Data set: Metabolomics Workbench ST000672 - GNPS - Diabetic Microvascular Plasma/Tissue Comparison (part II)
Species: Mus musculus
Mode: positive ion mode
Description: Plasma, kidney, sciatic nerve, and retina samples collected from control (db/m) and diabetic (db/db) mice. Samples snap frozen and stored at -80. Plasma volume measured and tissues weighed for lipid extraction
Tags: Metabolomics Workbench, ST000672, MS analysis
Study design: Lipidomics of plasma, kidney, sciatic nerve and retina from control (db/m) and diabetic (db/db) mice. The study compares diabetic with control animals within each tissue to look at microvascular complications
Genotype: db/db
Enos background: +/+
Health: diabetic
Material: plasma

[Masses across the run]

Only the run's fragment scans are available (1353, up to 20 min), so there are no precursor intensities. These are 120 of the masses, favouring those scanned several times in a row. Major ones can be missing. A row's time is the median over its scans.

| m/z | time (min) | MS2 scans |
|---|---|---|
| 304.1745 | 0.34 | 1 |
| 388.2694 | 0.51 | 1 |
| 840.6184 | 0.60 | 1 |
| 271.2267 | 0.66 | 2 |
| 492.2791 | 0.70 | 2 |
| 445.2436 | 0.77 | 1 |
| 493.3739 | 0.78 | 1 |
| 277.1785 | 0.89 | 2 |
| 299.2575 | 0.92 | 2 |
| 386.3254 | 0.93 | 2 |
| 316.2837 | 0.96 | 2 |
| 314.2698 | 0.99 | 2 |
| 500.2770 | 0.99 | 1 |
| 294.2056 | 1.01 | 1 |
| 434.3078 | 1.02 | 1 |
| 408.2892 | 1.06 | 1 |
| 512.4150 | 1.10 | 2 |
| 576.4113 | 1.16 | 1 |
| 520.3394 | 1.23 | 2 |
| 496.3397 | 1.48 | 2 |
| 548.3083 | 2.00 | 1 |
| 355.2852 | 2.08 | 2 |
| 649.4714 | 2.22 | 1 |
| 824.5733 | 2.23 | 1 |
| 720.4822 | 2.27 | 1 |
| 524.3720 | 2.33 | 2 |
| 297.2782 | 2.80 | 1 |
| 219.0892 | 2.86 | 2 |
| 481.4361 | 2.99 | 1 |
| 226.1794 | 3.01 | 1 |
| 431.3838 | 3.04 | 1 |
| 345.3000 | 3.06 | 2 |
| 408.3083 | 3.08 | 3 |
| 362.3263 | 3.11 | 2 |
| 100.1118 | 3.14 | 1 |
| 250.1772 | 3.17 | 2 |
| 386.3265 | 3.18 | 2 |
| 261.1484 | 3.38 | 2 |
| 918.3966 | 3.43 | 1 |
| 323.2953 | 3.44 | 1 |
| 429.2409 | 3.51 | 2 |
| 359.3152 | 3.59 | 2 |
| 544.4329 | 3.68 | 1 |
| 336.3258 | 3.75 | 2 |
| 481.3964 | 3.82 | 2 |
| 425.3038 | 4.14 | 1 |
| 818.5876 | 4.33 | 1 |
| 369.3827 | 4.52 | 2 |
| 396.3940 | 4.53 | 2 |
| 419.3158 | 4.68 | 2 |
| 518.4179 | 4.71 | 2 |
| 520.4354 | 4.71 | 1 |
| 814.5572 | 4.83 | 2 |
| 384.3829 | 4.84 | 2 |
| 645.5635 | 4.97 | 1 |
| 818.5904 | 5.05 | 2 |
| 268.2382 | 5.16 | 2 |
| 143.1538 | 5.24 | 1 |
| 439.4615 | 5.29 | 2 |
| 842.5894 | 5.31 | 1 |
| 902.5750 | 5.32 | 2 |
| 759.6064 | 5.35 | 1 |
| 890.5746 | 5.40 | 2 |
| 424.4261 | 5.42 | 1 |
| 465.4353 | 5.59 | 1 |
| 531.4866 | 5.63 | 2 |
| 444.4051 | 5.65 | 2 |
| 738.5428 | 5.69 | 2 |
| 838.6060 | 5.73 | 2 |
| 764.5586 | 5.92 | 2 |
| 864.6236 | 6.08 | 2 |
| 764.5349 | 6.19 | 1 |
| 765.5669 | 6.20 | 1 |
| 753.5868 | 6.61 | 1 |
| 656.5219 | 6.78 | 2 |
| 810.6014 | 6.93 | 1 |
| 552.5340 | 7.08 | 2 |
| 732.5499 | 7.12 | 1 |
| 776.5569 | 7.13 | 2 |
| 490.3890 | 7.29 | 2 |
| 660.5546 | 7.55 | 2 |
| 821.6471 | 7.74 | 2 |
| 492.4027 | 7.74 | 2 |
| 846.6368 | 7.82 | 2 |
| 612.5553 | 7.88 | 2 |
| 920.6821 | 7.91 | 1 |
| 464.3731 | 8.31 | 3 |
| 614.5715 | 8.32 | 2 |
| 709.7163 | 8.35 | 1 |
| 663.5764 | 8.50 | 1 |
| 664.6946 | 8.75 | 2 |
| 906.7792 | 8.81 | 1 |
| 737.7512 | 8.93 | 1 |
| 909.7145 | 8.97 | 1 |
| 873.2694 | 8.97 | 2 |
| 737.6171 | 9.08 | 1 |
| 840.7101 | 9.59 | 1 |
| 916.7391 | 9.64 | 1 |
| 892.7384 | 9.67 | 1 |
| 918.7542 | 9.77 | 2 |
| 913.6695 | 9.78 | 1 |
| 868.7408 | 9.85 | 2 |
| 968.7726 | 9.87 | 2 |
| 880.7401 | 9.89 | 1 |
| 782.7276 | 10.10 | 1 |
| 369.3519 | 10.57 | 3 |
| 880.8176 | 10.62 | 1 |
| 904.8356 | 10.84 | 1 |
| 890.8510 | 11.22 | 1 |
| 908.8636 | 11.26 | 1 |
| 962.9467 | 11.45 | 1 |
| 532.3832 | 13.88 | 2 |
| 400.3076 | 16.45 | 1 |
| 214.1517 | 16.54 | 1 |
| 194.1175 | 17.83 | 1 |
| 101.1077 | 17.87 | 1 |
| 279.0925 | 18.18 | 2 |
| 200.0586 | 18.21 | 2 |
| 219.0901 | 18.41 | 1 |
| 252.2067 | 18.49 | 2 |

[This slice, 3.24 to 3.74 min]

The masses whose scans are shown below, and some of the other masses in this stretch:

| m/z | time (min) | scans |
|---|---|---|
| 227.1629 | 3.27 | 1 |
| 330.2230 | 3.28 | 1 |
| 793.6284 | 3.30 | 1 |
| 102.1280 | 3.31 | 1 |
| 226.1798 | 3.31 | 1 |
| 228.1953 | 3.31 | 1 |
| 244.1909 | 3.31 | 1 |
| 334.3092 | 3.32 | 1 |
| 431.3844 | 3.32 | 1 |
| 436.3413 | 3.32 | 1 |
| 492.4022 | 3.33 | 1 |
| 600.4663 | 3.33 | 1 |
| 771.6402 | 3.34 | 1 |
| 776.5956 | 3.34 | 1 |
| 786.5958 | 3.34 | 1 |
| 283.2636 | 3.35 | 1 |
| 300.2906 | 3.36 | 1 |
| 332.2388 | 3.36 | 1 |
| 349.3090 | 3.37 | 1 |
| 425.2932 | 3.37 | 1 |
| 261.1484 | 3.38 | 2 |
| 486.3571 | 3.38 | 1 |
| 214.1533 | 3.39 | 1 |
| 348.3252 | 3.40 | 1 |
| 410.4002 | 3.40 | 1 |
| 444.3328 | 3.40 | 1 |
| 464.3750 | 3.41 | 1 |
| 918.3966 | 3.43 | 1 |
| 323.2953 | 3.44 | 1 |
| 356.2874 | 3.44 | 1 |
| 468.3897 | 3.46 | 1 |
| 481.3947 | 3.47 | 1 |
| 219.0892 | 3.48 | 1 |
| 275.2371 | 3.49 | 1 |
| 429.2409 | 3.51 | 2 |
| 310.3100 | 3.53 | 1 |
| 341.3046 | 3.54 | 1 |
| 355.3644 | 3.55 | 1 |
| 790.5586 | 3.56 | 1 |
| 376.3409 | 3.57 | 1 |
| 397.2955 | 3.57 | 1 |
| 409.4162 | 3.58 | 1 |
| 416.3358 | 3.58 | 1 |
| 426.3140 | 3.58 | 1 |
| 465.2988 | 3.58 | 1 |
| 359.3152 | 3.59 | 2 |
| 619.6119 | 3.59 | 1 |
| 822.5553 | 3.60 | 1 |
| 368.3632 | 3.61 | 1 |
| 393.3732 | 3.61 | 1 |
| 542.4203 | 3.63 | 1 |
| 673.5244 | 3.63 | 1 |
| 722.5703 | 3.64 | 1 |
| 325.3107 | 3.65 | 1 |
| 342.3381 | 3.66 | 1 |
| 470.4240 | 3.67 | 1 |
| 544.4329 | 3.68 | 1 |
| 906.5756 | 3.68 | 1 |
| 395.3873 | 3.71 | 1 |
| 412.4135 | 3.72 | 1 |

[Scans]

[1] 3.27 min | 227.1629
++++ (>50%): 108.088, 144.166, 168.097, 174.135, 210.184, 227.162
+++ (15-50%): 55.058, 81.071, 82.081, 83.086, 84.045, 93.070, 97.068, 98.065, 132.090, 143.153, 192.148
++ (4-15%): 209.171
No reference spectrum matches. Formula: undetermined. Fragments with one fitting formula: 93.070 C7H9+, 83.086 C6H11+, 81.071 C6H9+.

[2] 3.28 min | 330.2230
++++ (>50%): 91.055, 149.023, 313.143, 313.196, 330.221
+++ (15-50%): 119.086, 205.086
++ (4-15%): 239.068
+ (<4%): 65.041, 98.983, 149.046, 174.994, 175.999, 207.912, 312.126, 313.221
Best ion formula, uncertain: C24H28N+.

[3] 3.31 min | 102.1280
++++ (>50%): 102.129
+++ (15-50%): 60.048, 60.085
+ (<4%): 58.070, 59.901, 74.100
Best ion formula, uncertain: C6H16N+.

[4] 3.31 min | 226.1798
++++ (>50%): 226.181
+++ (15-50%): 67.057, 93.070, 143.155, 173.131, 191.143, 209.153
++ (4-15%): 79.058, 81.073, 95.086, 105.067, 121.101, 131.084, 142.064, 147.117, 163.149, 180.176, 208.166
The ion is C13H24NO2+. This scan alone may not settle the call.

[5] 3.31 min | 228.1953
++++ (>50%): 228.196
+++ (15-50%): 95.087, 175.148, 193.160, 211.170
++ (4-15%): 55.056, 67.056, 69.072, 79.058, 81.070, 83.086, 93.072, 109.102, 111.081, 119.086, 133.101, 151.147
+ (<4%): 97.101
The ion is C13H26NO2+. Estimated probability 1.00.
Peak assignments:
  m/z 81.070 C6H9+ (C7H17NO2 lost)
  m/z 83.086 C6H11+ (C7H15NO2 lost)
  m/z 95.087 C7H11+ (C6H15NO2 lost)
  m/z 97.101 C7H13+ (C6H13NO2 lost)
  m/z 109.102 C8H13+ (C5H13NO2 lost)
  m/z 111.081 C7H11O+ (C6H15NO lost)
  m/z 119.086 C9H11+
  m/z 133.101 C10H13+
  m/z 175.148 C13H19+ (2 H2O + NH3 lost)
  m/z 193.160 C13H21O+ (H2O + NH3 lost)
  m/z 211.170 C13H23O2+ (NH3 lost)
  m/z 228.196 C13H26NO2+ precursor

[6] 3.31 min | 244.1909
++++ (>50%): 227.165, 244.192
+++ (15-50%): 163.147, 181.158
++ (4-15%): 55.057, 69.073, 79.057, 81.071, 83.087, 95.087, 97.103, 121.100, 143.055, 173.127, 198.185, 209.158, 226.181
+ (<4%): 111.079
The ion is C13H26NO3+. This ion alone may not settle the call.

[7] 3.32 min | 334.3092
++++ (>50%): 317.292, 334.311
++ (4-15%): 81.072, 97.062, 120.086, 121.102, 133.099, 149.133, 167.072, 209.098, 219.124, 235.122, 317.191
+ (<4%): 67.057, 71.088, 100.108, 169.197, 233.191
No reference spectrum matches. Formula: undetermined. Fragments with one fitting formula: 149.133 C11H17+, 121.102 C9H13+.

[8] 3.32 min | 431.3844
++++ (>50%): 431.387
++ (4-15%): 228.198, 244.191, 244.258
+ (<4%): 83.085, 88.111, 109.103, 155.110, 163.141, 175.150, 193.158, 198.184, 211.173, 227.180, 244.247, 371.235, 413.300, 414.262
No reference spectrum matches. Formula: undetermined. Fragments with one fitting formula: 83.085 C6H11+.

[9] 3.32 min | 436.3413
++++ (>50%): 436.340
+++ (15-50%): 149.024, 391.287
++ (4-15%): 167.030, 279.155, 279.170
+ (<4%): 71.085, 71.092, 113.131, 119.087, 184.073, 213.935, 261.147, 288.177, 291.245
Ion C26H46NO4+, likely [M+NH4]+ of C26H42O4; structure open. Estimated probability 0.93.
Peak assignments:
  m/z 119.087 C9H11+
  m/z 149.024 C8H5O3+
  m/z 391.287 C24H39O4+ (C2H7N lost)
  m/z 436.340 C26H46NO4+ precursor

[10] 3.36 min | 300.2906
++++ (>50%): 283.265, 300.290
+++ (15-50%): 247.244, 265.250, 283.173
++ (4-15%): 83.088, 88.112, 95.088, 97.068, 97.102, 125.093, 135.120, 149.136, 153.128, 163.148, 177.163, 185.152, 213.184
Tentatively the lipid FA 18:1 (C18H34O2, [M+NH4]+). This scan alone may not settle the call. Estimated probability 0.67.
Peak assignments:
  m/z 97.102 C7H13+
  m/z 153.128 C10H17O+
  m/z 163.148 C12H19+
  m/z 213.184 C13H25O2+ (C5H13N lost)
  m/z 247.244 C18H31+ (2 H2O + NH3 lost)
  m/z 283.265 C18H35O2+ (NH3 lost)
  m/z 300.290 C18H38NO2+ precursor

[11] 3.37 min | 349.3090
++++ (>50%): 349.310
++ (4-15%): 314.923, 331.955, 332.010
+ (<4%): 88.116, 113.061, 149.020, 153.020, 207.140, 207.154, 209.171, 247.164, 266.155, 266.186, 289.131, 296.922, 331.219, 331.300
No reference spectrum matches. Formula: undetermined. Mass differences fit H2O to 331.300. Fragments with one fitting formula: 113.061 C6H9O2+.

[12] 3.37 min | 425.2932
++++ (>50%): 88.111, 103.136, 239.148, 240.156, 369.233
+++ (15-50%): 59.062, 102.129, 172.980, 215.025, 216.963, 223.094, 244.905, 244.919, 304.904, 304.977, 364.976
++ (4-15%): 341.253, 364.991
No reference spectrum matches. Formula: undetermined. Fragments with one fitting formula: 102.129 C6H16N+, 88.111 C5H14N+.

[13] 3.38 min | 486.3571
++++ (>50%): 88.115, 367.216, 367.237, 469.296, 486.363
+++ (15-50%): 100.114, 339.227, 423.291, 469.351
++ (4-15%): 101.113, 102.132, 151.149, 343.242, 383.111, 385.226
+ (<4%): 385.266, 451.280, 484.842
Best ion formula, uncertain: C28H49NNaO4+. This ion alone may not settle the call.

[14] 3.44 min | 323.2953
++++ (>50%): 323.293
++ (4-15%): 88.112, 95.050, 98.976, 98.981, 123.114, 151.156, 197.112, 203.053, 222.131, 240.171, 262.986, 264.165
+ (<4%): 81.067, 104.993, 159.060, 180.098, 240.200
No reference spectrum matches. Formula: undetermined. Fragments with one fitting formula: 88.112 C5H14N+.

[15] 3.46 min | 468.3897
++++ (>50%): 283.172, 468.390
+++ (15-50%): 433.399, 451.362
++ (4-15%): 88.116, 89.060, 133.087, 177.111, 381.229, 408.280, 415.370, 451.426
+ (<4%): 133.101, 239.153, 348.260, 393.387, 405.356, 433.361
Best ion formula, uncertain: C24H54NO7+. This spectrum alone may not be enough to confirm it.

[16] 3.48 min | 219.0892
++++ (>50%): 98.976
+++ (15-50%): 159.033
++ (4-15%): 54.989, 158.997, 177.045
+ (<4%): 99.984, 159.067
Reads as metal adduct ion. Estimated probability 0.71.

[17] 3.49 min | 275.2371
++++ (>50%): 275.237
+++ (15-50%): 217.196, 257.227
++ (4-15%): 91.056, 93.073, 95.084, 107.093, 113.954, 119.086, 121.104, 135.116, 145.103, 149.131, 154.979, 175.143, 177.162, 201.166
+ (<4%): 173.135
Best ion formula, uncertain: C19H31O+.

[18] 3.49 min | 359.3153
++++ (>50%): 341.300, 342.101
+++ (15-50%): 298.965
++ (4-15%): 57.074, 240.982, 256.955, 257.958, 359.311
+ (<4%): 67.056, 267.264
The ion is C21H43O4+. This scan alone may not settle the call.

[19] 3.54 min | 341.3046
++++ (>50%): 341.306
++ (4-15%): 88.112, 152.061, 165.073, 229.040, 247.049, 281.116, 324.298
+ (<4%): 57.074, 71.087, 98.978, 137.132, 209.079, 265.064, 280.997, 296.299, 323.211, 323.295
Best ion formula, uncertain: C21H41O3+. This scan alone may not settle the call.

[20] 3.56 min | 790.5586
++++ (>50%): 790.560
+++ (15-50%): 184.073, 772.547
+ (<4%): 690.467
Best ion formula, uncertain: C42H81NO10P+. Estimated probability 0.90.
Peak assignments:
  m/z 184.073 C5H15NO4P+
  m/z 772.547 C42H79NO9P+ (H2O lost)
  m/z 790.560 C42H81NO10P+ precursor

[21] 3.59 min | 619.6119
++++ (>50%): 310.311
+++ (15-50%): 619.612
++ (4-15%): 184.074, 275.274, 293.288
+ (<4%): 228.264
Best ion formula, uncertain: C40H79N2O2+. This ion alone may not settle the call. Estimated probability 0.61.
Peak assignments:
  m/z 275.274 C20H35+
  m/z 310.311 C20H40NO+
  m/z 619.612 C40H79N2O2+ precursor

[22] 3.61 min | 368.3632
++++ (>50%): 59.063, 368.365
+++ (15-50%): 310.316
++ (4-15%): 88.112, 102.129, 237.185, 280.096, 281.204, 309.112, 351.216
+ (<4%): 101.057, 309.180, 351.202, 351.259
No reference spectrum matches. Formula: undetermined. Fragments with one fitting formula: 102.129 C6H16N+, 88.112 C5H14N+.

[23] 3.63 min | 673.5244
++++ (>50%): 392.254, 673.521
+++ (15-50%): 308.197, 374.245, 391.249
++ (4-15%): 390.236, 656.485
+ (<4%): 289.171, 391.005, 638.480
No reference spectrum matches. Formula candidates: C35H75N2NaO6P+ 0.15.

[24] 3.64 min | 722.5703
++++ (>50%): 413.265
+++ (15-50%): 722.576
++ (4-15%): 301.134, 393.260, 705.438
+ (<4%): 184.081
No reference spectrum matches. Formula candidates: C39H81NO8P+ 0.68. If right, neutral C39H80NO8P, [M+H]+.

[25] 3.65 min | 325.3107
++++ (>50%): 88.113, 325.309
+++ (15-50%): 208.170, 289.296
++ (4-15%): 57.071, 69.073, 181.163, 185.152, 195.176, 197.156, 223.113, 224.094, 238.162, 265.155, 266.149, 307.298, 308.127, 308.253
Best ion formula, uncertain: C21H41O2+.

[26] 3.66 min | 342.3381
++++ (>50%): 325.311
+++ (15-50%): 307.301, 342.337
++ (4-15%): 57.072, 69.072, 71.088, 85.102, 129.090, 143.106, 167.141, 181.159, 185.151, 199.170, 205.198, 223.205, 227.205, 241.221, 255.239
Best ion formula, uncertain: C21H44NO2+. Estimated probability 0.80.
Peak assignments:
  m/z 85.102 C6H13+
  m/z 143.106 C8H15O2+ (C13H29N lost)
  m/z 181.159 C12H21O+
  m/z 199.170 C12H23O2+ (C9H21N lost)
  m/z 307.301 C21H39O+ (H2O + NH3 lost)
  m/z 325.311 C21H41O2+ (NH3 lost)
  m/z 342.337 C21H44NO2+ precursor

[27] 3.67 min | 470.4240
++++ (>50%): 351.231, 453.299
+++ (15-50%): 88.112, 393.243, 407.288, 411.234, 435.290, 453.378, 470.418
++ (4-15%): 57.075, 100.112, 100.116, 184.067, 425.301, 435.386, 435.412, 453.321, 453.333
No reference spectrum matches. Formula: undetermined. Fragments with one fitting formula: 100.112 C6H14N+, 88.112 C5H14N+.

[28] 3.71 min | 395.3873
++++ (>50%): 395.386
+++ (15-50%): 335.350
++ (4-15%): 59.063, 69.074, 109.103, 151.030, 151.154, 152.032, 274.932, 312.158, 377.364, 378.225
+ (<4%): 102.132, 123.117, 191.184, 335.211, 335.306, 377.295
Best ion formula, uncertain: C26H51O2+. This scan alone may not settle the call.

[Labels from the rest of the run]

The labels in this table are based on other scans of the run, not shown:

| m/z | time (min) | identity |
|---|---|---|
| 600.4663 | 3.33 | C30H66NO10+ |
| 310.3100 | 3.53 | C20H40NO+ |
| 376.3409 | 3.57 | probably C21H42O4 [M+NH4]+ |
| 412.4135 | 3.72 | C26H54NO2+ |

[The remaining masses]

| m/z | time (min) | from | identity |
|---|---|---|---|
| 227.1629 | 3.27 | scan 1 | no label |
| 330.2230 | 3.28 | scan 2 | tentatively C24H28N+ |
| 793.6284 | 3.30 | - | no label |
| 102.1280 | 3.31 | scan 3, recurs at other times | tentatively C6H16N+ (perhaps background, or a peak's tail) |
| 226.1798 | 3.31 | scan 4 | probably C13H24NO2+ |
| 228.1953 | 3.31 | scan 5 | C13H26NO2+ |
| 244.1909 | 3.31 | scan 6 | probably C13H26NO3+ |
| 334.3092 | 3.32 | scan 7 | no label |
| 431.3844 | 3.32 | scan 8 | no label |
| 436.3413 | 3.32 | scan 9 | probably C26H42O4 [M+NH4]+ |
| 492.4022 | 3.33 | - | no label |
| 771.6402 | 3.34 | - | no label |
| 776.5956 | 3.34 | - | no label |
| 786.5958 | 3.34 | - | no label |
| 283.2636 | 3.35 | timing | probably [M+H]+ of the molecule that gives 300.2906 (tentatively FA 18:1) |
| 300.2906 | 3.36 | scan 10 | tentatively FA 18:1, C18H34O2 [M+NH4]+ |
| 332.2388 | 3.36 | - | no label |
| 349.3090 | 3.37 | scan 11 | no label |
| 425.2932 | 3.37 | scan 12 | no label |
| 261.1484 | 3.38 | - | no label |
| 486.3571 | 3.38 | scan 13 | tentatively C28H49NNaO4+ |
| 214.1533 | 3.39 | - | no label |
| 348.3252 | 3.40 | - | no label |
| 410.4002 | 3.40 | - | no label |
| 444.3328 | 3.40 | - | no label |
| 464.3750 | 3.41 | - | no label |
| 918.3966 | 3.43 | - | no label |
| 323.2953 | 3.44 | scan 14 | no label |
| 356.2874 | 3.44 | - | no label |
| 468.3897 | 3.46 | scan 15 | tentatively C24H54NO7+ |
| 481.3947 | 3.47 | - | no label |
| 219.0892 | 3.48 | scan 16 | probably a metal adduct ion |
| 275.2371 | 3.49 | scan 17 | tentatively C19H31O+ |
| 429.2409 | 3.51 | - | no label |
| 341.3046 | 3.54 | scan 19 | tentatively C21H41O3+ |
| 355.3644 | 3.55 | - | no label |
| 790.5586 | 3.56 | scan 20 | tentatively C42H81NO10P+ |
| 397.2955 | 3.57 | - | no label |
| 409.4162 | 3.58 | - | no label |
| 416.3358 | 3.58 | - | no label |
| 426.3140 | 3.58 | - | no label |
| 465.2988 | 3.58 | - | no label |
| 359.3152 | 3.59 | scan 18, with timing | probably [M+H]+ of the molecule that gives 376.3409 (C21H42O4) |
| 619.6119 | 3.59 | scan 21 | tentatively C40H79N2O2+ |
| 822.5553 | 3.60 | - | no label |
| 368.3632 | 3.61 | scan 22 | no label |
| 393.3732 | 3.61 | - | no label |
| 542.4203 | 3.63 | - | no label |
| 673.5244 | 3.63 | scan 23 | no label |
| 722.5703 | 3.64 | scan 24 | no label |
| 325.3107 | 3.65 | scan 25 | tentatively C21H41O2+ |
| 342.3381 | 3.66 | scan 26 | tentatively C21H44NO2+ |
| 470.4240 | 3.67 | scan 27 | no label |
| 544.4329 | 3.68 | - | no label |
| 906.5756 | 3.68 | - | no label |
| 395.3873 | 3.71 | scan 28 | tentatively C26H51O2+ |

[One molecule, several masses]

- At 3.36 min, 2 masses probably come from one molecule, tentatively FA 18:1 (C18H34O2): 300.2906 [M+NH4]+ and 283.2636 [M+H]+.
- At 3.57 min, 2 masses probably come from one molecule, C21H42O4: 376.3409 [M+NH4]+ and 359.3152 [M+H]+.